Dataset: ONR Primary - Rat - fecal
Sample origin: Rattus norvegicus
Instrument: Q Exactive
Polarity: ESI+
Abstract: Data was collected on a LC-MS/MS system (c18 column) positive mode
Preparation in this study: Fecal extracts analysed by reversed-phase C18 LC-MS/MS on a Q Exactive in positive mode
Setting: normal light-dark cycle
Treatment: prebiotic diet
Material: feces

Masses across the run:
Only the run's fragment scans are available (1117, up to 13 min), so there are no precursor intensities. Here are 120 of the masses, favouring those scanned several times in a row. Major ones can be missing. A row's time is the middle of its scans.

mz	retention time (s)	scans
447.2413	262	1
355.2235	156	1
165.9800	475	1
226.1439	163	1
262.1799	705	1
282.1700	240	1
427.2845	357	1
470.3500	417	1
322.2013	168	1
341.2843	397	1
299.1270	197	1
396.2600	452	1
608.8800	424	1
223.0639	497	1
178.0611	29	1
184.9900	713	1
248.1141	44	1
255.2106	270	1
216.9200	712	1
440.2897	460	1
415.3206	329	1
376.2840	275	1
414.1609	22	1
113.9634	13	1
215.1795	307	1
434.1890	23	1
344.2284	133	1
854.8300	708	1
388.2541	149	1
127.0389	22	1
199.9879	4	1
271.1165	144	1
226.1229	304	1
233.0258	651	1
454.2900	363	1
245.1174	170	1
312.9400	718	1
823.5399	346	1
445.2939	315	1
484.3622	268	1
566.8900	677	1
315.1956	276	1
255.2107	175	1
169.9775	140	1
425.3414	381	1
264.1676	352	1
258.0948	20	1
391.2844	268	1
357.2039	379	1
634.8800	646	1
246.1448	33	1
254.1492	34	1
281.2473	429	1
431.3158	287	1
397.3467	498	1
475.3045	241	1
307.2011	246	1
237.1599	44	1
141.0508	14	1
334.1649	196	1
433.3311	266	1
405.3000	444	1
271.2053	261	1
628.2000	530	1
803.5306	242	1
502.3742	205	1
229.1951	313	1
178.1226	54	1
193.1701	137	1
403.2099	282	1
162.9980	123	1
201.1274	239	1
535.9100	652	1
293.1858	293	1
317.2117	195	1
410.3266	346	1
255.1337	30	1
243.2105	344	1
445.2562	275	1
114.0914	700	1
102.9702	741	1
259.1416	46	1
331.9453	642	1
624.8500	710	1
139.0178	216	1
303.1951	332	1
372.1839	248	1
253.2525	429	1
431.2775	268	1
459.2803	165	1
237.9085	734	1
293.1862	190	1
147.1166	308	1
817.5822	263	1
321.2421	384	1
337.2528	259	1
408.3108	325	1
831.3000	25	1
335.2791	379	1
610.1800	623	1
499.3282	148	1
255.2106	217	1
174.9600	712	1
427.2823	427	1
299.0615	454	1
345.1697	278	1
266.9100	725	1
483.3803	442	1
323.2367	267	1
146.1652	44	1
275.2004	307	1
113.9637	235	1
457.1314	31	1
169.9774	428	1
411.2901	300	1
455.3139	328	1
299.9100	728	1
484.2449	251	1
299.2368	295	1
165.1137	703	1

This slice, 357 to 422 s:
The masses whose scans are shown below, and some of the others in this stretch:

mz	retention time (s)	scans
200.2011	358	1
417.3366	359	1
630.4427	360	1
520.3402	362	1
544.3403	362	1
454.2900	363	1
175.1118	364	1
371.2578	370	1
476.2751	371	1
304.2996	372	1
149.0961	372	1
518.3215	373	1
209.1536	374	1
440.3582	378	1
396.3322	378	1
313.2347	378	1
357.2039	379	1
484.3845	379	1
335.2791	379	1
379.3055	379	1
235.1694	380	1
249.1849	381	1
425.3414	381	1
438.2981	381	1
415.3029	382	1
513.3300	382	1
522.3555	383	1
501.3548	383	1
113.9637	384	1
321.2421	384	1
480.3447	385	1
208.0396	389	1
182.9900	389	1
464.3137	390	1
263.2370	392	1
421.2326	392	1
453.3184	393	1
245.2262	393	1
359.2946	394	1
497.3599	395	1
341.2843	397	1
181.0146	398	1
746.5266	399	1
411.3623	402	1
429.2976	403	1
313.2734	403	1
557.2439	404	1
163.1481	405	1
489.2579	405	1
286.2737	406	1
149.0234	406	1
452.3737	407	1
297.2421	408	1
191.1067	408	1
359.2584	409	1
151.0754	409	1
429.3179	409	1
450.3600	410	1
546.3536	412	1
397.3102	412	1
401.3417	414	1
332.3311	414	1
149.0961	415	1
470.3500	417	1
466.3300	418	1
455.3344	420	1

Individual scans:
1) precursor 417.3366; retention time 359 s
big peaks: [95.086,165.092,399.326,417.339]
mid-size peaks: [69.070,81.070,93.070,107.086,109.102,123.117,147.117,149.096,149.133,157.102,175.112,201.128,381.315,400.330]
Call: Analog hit: cholestan-6-oxo-3,5-diol (LMST01010126) | CC(C)CCCC(C)C1CCC2C3CC(=O)C4(O)CC(O)CCC4(C)C3CCC12C | [M+H-H2O]+ | delta +15.9949 | +O. That gives C27H45O3+. The formula is firmer than the structure.
Peak formulas, by exact mass: 69.070: C5H9+; 81.070: C6H9+; 93.070: C7H9+; 95.086: C7H11+; 107.086: C8H11+; 109.102: C8H13+; 123.117: C9H15+; 147.117: C11H15+; 149.096: C10H13O+; 149.133: C11H17+; 157.102: C12H13+; 175.112: C12H15O+; 201.128: C14H17O+; 381.315: C27H41O+ loss of 2 H2O; 399.326: C27H43O2+ loss of H2O; 417.339: precursor

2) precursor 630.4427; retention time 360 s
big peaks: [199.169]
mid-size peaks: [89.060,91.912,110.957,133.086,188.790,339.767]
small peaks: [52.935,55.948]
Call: [M+NH4]+ of C30H60O12, probably CCCCCCCCCC(=O)OCCOCCOCCOCCOCCOCCOCCOCCOCCOCCO. Confidence 0.72. Class: Fatty Acyls.
Peak formulas, by exact mass: 89.060: C4H9O2+; 133.086: C6H13O3+; 199.169: C12H23O2+
Structure candidates for C30H60O12 [M+NH4]+, most likely first: 72% CCCCCCCCCC(=O)OCCOCCOCCOCCOCCOCCOCCOCCOCCOCCO; 28% none of these

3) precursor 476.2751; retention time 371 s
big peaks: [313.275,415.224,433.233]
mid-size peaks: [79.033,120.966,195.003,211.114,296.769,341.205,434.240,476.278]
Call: LPE 16:0, C21H44NO7P, [M+Na]+ (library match). Class: lysophosphatidylethanolamine.
Peak formulas, by exact mass: 195.003: C3H9NaO6P+; 313.275: C19H37O3+ loss of C2H7NNaO4P; 415.224: C19H37NaO6P+ loss of C2H7NO; 433.233: C19H39NaO7P+ loss of C2H5N; 476.278: precursor

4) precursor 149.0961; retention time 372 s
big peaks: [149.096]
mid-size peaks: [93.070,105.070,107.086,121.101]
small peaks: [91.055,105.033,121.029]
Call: Ion formula C10H13O+; adduct and structure open. Confidence 1.00.
Peak formulas, by exact mass: 91.055: C7H7+ loss of C3H6O; 93.070: C7H9+ loss of C3H4O; 105.033: C7H5O+ loss of C3H8; 105.070: C8H9+ loss of C2H4O; 107.086: C8H11+ loss of C2H2O; 121.101: C9H13+ loss of CO; 149.096: precursor

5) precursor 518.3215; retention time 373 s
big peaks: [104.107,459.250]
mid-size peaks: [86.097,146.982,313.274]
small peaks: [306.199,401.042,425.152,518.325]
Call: C24H50NO7P, seen as [M+Na]+: LPC 16:0. Branching and the place of the chain on the backbone are not determined. Compound class: lysophosphatidylcholine.
Peak formulas, by exact mass: 86.097: C5H12N+; 104.107: C5H14NO+; 146.982: C2H5NaO4P+; 313.274: C19H37O3+; 459.250: C21H41NaO7P+ loss of C3H9N; 518.325: precursor

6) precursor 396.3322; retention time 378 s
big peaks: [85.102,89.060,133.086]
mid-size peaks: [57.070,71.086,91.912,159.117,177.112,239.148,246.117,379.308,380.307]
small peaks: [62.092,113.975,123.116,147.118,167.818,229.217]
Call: [M+NH4]+ of C20H42O6; a weak lead is 2-[2-[2-[2-(2-decoxyethoxy)ethoxy]ethoxy]ethoxy]ethanol, CCCCCCCCCCOCCOCCOCCOCCOCCO or something close to it. Confidence 0.51. Class: Organooxygen compounds.
Peak formulas, by exact mass: 57.070: C4H9+; 71.086: C5H11+; 85.102: C6H13+; 89.060: C4H9O2+; 123.116: C9H15+; 133.086: C6H13O3+; 147.118: C11H15+; 159.117: C12H15+; 177.112: C8H17O4+; 239.148: C10H23O6+ loss of C10H23N

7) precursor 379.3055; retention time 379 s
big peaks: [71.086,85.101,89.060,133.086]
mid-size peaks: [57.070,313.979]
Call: Comes out with scan 6, and together they fit one molecule, C20H42O6, as [M+NH4]+ there and [M+H]+ here. The ion is then C20H43O6+.
Peak formulas, by exact mass: 57.070: C4H9+; 71.086: C5H11+; 85.101: C6H13+; 89.060: C4H9O2+; 133.086: C6H13O3+

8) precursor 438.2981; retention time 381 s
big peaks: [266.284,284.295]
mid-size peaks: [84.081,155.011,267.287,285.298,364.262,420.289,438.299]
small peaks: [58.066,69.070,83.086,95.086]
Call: [M+H]+ of LPE O-16:1, C21H44NO6P; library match, given at the level the spectrum supports. Belongs to ether lysophosphatidylethanolamine.
Peak formulas, by exact mass: 83.086: C6H11+; 84.081: C5H10N+; 95.086: C7H11+; 155.011: C3H8O5P+; 266.284: C18H36N+ loss of C3H9O6P; 284.295: C18H38NO+ loss of C3H7O5P; 364.262: C18H39NO4P+ loss of C3H6O2; 420.289: C21H43NO5P+ loss of H2O; 438.299: precursor

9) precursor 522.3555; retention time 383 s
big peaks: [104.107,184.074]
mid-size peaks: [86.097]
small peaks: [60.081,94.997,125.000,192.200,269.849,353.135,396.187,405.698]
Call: Lipid: LPC 18:1 (C26H52NO7P, [M+H]+). Double-bond position and branching are not determined.
Peak formulas, by exact mass: 86.097: C5H12N+; 104.107: C5H14NO+; 125.000: C2H6O4P+; 184.074: C5H15NO4P+

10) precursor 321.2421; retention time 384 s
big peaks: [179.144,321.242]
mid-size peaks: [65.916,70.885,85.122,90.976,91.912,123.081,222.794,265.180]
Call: Ion C20H33O3+, likely [M+H]+ of C20H32O3; structure open. A better scan would help confirm this. Confidence 0.78.
Peak formulas, by exact mass: 123.081: C8H11O+ loss of C12H22O2; 179.144: C12H19O+ loss of C8H14O2; 265.180: C16H25O3+ loss of C4H8; 321.242: precursor

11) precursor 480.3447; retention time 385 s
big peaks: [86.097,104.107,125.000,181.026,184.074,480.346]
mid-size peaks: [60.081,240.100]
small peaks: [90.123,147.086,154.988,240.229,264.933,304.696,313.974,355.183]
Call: Ion C24H51NO6P+, likely [M+H]+ of C24H50NO6P; structure open. Confidence 0.96. Class: Glycerophospholipids.
Peak formulas, by exact mass: 60.081: C3H10N+; 86.097: C5H12N+; 104.107: C5H14NO+; 125.000: C2H6O4P+; 181.026: C5H10O5P+; 184.074: C5H15NO4P+; 240.100: C8H19NO5P+; 480.346: precursor

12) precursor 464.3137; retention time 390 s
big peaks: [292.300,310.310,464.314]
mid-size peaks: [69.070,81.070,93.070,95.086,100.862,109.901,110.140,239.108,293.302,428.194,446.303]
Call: [M+H]+ of LPE O-18:2, C23H46NO6P. Confidence 0.93.
Peak formulas, by exact mass: 69.070: C5H9+; 81.070: C6H9+; 93.070: C7H9+; 95.086: C7H11+; 292.300: C20H38N+ loss of C3H9O6P; 310.310: C20H40NO+ loss of C3H7O5P; 446.303: C23H45NO5P+ loss of H2O; 464.314: precursor

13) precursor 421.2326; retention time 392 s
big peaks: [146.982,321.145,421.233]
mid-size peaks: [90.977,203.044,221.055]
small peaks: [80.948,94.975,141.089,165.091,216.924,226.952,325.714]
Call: Ion C18H39NaO7P+, likely [M+Na]+ of C18H39O7P; structure open. Confidence 0.99. Class: Organic phosphoric acids and derivatives.
Peak formulas, by exact mass: 141.089: C6H14NaO2+; 146.982: C2H5NaO4P+; 165.091: C10H13O2+; 203.044: C6H13NaO4P+; 221.055: C6H15NaO5P+; 321.145: C12H27NaO6P+ loss of C6H12O; 421.233: precursor
Structure candidates for C18H39O7P [M+Na]+, most likely first: 17% Tri(butoxyethyl)phosphate, CCCCOCCOP(=O)(OCCOCCCC)OCCOCCCC; 83% none of these

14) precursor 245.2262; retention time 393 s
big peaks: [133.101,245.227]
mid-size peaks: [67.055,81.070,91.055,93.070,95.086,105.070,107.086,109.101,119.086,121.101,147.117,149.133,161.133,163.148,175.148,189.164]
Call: Ion formula C18H29+; adduct and structure open. Confidence 1.00.
Peak formulas, by exact mass: 67.055: C5H7+ loss of C13H22; 81.070: C6H9+ loss of C12H20; 91.055: C7H7+ loss of C11H22; 93.070: C7H9+ loss of C11H20; 95.086: C7H11+ loss of C11H18; 105.070: C8H9+ loss of C10H20; 107.086: C8H11+ loss of C10H18; 109.101: C8H13+ loss of C10H16; 119.086: C9H11+ loss of C9H18; 121.101: C9H13+ loss of C9H16; 133.101: C10H13+ loss of C8H16; 147.117: C11H15+ loss of C7H14; 149.133: C11H17+ loss of C7H12; 161.133: C12H17+ loss of C6H12; 163.148: C12H19+ loss of C6H10; 175.148: C13H19+ loss of C5H10; 189.164: C14H21+ loss of C4H8; 245.227: precursor

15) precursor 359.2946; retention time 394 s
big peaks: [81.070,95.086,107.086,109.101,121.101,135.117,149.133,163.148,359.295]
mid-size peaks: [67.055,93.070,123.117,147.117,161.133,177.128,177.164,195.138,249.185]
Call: [M+H-H2O]+, C24H40O3, CC(CCC(=O)O)C1CCC2C3CCC4CC(O)CCC4(C)C3CCC12C, Lithocholic acid [level 2]. Belongs to Lipids and lipid-like molecules / Steroids and steroid derivatives.
Peak formulas, by exact mass: 67.055: C5H7+; 81.070: C6H9+; 93.070: C7H9+; 95.086: C7H11+; 107.086: C8H11+; 109.101: C8H13+; 121.101: C9H13+; 123.117: C9H15+; 135.117: C10H15+; 147.117: C11H15+; 149.133: C11H17+; 161.133: C12H17+ loss of C12H22O2; 163.148: C12H19+ loss of C12H20O2; 177.128: C12H17O+ loss of C12H22O; 177.164: C13H21+ loss of C11H18O2; 195.138: C12H19O2+ loss of C12H20; 249.185: C16H25O2+ loss of C8H14; 359.295: precursor

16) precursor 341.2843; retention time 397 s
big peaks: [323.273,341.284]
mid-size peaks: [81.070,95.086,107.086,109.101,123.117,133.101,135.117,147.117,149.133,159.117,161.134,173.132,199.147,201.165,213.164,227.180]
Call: Appears at about the same time as scan 15, and together they fit one molecule, C24H40O3, as [M+H-H2O]+ there and [M+H-2H2O]+ here. So this ion is probably C24H37O+.
Peak formulas, by exact mass: 81.070: C6H9+; 95.086: C7H11+; 107.086: C8H11+; 109.101: C8H13+; 123.117: C9H15+; 133.101: C10H13+; 135.117: C10H15+; 147.117: C11H15+ loss of C13H22O; 149.133: C11H17+ loss of C13H20O; 159.117: C12H15+ loss of C12H22O; 161.134: C12H17+ loss of C12H20O; 173.132: C13H17+ loss of C11H20O; 201.165: C15H21+ loss of C9H16O; 213.164: C16H21+ loss of C8H16O; 227.180: C17H23+ loss of C7H14O; 323.273: C24H35+ loss of H2O; 341.284: precursor

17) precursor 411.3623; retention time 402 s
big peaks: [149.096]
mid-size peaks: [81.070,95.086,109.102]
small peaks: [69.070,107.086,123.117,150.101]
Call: Ion formula C29H47O+; adduct and structure open. Confidence 0.92. Class: Prenol lipids.
Peak formulas, by exact mass: 81.070: C6H9+; 95.086: C7H11+; 109.102: C8H13+; 149.096: C10H13O+

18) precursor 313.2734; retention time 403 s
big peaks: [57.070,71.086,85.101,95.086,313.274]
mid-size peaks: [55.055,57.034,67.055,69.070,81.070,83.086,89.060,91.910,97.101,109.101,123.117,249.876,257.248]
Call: Ion formula C19H37O3+; adduct and structure open. Confidence 1.00. Class: Glycerolipids.
Peak formulas, by exact mass: 55.055: C4H7+; 57.034: C3H5O+; 57.070: C4H9+; 67.055: C5H7+; 69.070: C5H9+; 71.086: C5H11+; 81.070: C6H9+; 83.086: C6H11+; 85.101: C6H13+; 95.086: C7H11+; 97.101: C7H13+; 109.101: C8H13+; 123.117: C9H15+ loss of C10H22O3; 257.248: C16H33O2+ loss of C3H4O; 313.274: precursor

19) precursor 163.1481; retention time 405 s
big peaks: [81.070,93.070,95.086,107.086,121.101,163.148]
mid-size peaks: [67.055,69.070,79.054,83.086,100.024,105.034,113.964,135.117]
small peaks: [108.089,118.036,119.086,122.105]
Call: Ion formula C12H19+; adduct and structure open. Confidence 0.99.
Peak formulas, by exact mass: 67.055: C5H7+ loss of C7H12; 69.070: C5H9+ loss of C7H10; 79.054: C6H7+ loss of C6H12; 81.070: C6H9+ loss of C6H10; 83.086: C6H11+ loss of C6H8; 93.070: C7H9+ loss of C5H10; 95.086: C7H11+ loss of C5H8; 107.086: C8H11+ loss of C4H8; 119.086: C9H11+ loss of C3H8; 121.101: C9H13+ loss of C3H6; 135.117: C10H15+ loss of C2H4; 163.148: precursor

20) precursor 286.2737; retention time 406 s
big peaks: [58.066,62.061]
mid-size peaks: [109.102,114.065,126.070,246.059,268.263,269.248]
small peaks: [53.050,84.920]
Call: Level 3: NAE 15:0 | C17H35NO2 | [M+H]+.
Peak formulas, by exact mass: 58.066: C3H8N+; 62.061: C2H8NO+; 109.102: C8H13+; 268.263: C17H34NO+ loss of H2O; 269.248: C17H33O2+ loss of NH3

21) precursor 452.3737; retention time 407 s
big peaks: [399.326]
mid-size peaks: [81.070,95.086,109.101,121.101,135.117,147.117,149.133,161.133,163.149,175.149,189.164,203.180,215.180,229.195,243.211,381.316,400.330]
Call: Level 3: related to the [M+NH4]+ ion of ChenoDeoxyCholic acid, CC(CCC(=O)O)C1CCC2C3C(O)CC4CC(O)CCC4(C)C3CCC12C, with +C3H6 (+42.0470 Da). So [M+NH4]+ of C27H46O4. Treat the relationship as a lead only.
Peak formulas, by exact mass: 81.070: C6H9+; 95.086: C7H11+; 109.101: C8H13+; 121.101: C9H13+; 135.117: C10H15+; 147.117: C11H15+; 149.133: C11H17+; 161.133: C12H17+; 163.149: C12H19+; 175.149: C13H19+; 189.164: C14H21+; 203.180: C15H23+; 215.180: C16H23+; 229.195: C17H25+; 243.211: C18H27+; 381.316: C27H41O+; 399.326: C27H43O2+ loss of 2 H2O + NH3

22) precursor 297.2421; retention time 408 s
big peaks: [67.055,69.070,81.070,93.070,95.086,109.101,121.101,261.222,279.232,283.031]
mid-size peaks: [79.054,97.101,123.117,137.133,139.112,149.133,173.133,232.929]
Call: Ion formula C18H33O3+; adduct and structure open. Confidence 1.00.
Peak formulas, by exact mass: 67.055: C5H7+; 69.070: C5H9+; 79.054: C6H7+; 81.070: C6H9+; 93.070: C7H9+; 95.086: C7H11+; 97.101: C7H13+; 109.101: C8H13+ loss of C10H20O3; 121.101: C9H13+ loss of C9H20O3; 123.117: C9H15+ loss of C9H18O3; 137.133: C10H17+ loss of C8H16O3; 139.112: C9H15O+ loss of C9H18O2; 149.133: C11H17+ loss of C7H16O3; 261.222: C18H29O+ loss of 2 H2O; 279.232: C18H31O2+ loss of H2O

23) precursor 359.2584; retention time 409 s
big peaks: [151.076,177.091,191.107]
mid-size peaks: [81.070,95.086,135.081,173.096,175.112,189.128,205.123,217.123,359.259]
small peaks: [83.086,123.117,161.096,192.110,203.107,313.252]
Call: Ion formula C23H35O3+; adduct and structure open. Confidence 1.00.
Peak formulas, by exact mass: 81.070: C6H9+; 83.086: C6H11+; 95.086: C7H11+; 123.117: C9H15+; 135.081: C9H11O+; 151.076: C9H11O2+; 161.096: C11H13O+ loss of C12H22O2; 173.096: C12H13O+ loss of C11H22O2; 175.112: C12H15O+ loss of C11H20O2; 177.091: C11H13O2+ loss of C12H22O; 189.128: C13H17O+ loss of C10H18O2; 191.107: C12H15O2+ loss of C11H20O; 203.107: C13H15O2+ loss of C10H20O; 205.123: C13H17O2+ loss of C10H18O; 217.123: C14H17O2+ loss of C9H18O; 313.252: C22H33O+ loss of CH2O2; 359.259: precursor

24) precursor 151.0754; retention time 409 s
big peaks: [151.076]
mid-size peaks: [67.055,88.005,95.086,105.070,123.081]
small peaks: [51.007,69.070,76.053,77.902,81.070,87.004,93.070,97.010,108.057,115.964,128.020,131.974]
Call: Ion formula C9H11O2+; adduct and structure open. Confidence 0.99.
Peak formulas, by exact mass: 67.055: C5H7+ loss of C4H4O2; 69.070: C5H9+ loss of C4H2O2; 81.070: C6H9+ loss of C3H2O2; 93.070: C7H9+ loss of C2H2O2; 95.086: C7H11+ loss of C2O2; 105.070: C8H9+ loss of CH2O2; 123.081: C8H11O+ loss of CO; 151.076: precursor

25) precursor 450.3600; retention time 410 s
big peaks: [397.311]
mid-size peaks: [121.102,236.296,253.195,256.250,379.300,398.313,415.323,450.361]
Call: Ion C27H48NO4+, likely [M+NH4]+ of C27H44O4; structure open. Confidence 0.97. Class: Steroids and steroid derivatives.
Peak formulas, by exact mass: 121.102: C9H13+; 379.300: C27H39O+; 397.311: C27H41O2+ loss of 2 H2O + NH3; 450.361: precursor
Structure candidates for C27H44O4 [M+NH4]+, most likely first: 24% 3beta,7alpha-Dihydroxy-5-cholestenoate, CC(CCCC(C)C1CCC2C3C(O)C=C4CC(O)CCC4(C)C3CCC12C)C(=O)O; 5% CC12CCC3C(C(CCCCCCCC(=O)O)CC4CC(=O)CCC43C)C1CCC2O; 71% none of these

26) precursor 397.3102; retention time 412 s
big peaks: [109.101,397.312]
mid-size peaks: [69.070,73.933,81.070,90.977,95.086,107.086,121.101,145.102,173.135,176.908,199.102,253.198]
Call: Ion formula C27H41O2+; adduct and structure open. Confidence 0.94.
Peak formulas, by exact mass: 69.070: C5H9+; 81.070: C6H9+; 95.086: C7H11+; 107.086: C8H11+; 109.101: C8H13+; 121.101: C9H13+; 145.102: C11H13+; 397.312: precursor
Structure candidates for C27H40O2 [M+H]+, most likely first: 10% C=C1CCC(O)CC1=CC=C1CCCC2(C)C(C(C)CC=CC(C)(C)O)=CCC12; 8% CC(C=CC(O)C1CC1)C1CCC2C3=CC=C4CC(O)CCC4(C)C3CCC21C; 6% C=C1CCC(O)CC1=CC=C1CCCC2(C)C1CCC2C(C)C=CC=C(C)CO; 76% none of these

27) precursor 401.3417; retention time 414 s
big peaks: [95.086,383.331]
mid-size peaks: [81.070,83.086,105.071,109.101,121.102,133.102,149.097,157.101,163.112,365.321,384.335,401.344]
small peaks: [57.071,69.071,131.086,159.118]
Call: Ion formula C27H45O2+; adduct and structure open. Confidence 1.00. Class: Steroids and steroid derivatives.
Peak formulas, by exact mass: 57.071: C4H9+; 69.071: C5H9+; 81.070: C6H9+; 83.086: C6H11+; 95.086: C7H11+; 105.071: C8H9+; 109.101: C8H13+; 121.102: C9H13+; 131.086: C10H11+; 133.102: C10H13+; 149.097: C10H13O+; 157.101: C12H13+; 159.118: C12H15+; 163.112: C11H15O+; 365.321: C27H41+ loss of 2 H2O; 383.331: C27H43O+ loss of H2O; 401.344: precursor

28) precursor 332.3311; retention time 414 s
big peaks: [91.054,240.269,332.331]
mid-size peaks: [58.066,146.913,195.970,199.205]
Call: Benzyl-dimethyl-tetradecylammonium, CCCCCCCCCCCCCC[N+](C)(C)Cc1ccccc1 or a close isomer (C23H42N, [M]+). Confidence 0.94. Class: Benzene and substituted derivatives.
Peak formulas, by exact mass: 58.066: C3H8N+; 91.054: C7H7+; 240.269: C16H34N+ loss of C7H8; 332.331: precursor

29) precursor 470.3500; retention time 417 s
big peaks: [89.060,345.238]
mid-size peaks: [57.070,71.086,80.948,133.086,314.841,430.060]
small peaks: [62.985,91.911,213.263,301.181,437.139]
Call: Fragments with one fitting formula: 89.060 C4H9O2+, 71.086 C5H11+, 57.070 C4H9+. Often a marker: 89.060 (polyethylene glycol unit); isomers are possible. No confident formula. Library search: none.

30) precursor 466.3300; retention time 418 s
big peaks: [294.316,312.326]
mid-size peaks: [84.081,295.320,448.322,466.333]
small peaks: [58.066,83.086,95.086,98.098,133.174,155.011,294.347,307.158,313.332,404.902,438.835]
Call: Ion C23H49NO6P+, likely [M+H]+ of C23H48NO6P; structure open. Confidence 0.96. Class: Glycerophospholipids.
Peak formulas, by exact mass: 84.081: C5H10N+; 294.316: C20H40N+ loss of C3H9O6P; 312.326: C20H42NO+ loss of C3H7O5P; 466.333: precursor
Structure candidates for C23H48NO6P [M+H]+, most likely first: 9% CCCCCCCCC=CCCCCCCCCNCCOP(=O)(O)OCC(O)CO (in silico); 91% none of these

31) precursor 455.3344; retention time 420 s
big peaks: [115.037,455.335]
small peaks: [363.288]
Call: Ion C24H48NaO6+, likely [M+Na]+ of C24H48O6; structure open. Confidence 1.00. Class: Fatty Acyls.
Peak formulas, by exact mass: 115.037: C3H8NaO3+; 363.288: C21H40NaO3+ loss of C3H8O3; 455.335: precursor

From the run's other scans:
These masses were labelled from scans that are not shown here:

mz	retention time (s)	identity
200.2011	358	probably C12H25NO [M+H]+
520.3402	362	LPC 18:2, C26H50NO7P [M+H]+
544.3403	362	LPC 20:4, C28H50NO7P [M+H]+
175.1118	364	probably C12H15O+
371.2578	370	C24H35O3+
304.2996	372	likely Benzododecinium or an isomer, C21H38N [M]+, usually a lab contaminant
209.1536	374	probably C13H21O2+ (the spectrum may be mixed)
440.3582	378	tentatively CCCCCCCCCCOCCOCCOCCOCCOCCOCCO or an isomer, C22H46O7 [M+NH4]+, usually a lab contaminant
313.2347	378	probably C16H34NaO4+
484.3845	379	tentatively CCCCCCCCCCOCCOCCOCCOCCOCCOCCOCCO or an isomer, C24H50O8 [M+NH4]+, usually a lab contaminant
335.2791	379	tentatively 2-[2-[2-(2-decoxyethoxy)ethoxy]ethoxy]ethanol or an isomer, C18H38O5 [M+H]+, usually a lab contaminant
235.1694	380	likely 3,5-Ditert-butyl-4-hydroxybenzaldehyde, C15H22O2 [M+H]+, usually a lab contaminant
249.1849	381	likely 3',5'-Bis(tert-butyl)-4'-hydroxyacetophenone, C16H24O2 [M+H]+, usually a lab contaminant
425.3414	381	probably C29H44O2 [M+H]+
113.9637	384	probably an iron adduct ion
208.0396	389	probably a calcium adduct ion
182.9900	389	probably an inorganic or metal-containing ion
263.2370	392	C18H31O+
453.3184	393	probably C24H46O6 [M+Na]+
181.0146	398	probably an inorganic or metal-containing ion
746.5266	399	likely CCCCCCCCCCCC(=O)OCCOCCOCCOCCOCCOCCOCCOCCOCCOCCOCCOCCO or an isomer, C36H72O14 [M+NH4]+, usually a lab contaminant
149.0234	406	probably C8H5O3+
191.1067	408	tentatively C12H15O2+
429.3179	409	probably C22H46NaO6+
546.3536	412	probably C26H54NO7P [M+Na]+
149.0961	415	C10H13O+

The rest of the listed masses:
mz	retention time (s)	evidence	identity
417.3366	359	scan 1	C27H45O3+
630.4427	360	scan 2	likely CCCCCCCCCC(=O)OCCOCCOCCOCCOCCOCCOCCOCCOCCOCCO, C30H60O12 [M+NH4]+, usually a lab contaminant
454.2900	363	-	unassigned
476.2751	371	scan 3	putatively LPE 16:0, C21H44NO7P [M+Na]+
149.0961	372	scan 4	C10H13O+
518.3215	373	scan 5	putatively LPC 16:0, C24H50NO7P [M+Na]+
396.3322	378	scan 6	tentatively 2-[2-[2-[2-(2-decoxyethoxy)ethoxy]ethoxy]ethoxy]ethanol or an isomer, C20H42O6 [M+NH4]+, usually a lab contaminant
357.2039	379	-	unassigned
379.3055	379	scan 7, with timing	probably [M+H]+ of the molecule that gives 396.3322 (C20H42O6), usually a lab contaminant
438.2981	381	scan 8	putatively LPE O-16:1, C21H44NO6P [M+H]+
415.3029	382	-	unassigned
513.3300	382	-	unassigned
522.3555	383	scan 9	LPC 18:1, C26H52NO7P [M+H]+
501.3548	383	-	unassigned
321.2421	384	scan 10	probably C20H32O3 [M+H]+
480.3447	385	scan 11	probably C24H50NO6P [M+H]+
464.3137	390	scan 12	LPE O-18:2, C23H46NO6P [M+H]+
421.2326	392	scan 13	probably C18H39O7P [M+Na]+
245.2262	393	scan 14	C18H29+
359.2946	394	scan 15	putatively Lithocholic acid, C24H40O3 [M+H-H2O]+
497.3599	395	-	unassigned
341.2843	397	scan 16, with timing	probably [M+H-2H2O]+ of the molecule that gives 359.2946 (putatively Lithocholic acid)
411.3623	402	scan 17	C29H47O+
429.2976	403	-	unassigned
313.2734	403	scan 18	C19H37O3+
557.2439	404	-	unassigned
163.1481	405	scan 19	C12H19+
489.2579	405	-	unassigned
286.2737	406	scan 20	NAE 15:0, C17H35NO2 [M+H]+
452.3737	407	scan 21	probably C27H46O4 [M+NH4]+
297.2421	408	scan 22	C18H33O3+
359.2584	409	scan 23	C23H35O3+
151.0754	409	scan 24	C9H11O2+
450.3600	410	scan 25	probably C27H44O4 [M+NH4]+
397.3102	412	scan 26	C27H41O2+
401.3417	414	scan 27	C27H45O2+
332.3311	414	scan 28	Benzyl-dimethyl-tetradecylammonium or an isomer, C23H42N [M]+, usually a lab contaminant
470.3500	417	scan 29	unassigned
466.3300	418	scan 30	probably C23H48NO6P [M+H]+
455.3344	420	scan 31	probably C24H48O6 [M+Na]+

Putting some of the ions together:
- At 378 s, 2 masses probably come from one molecule, tentatively 2-[2-[2-[2-(2-decoxyethoxy)ethoxy]ethoxy]ethoxy]ethanol or an isomer (C20H42O6), usually a lab contaminant: 396.3322 [M+NH4]+ and 379.3055 [M+H]+.
- At 394 s, 2 masses probably come from one molecule, putatively Lithocholic acid (C24H40O3): 359.2946 [M+H-H2O]+ and 341.2843 [M+H-2H2O]+.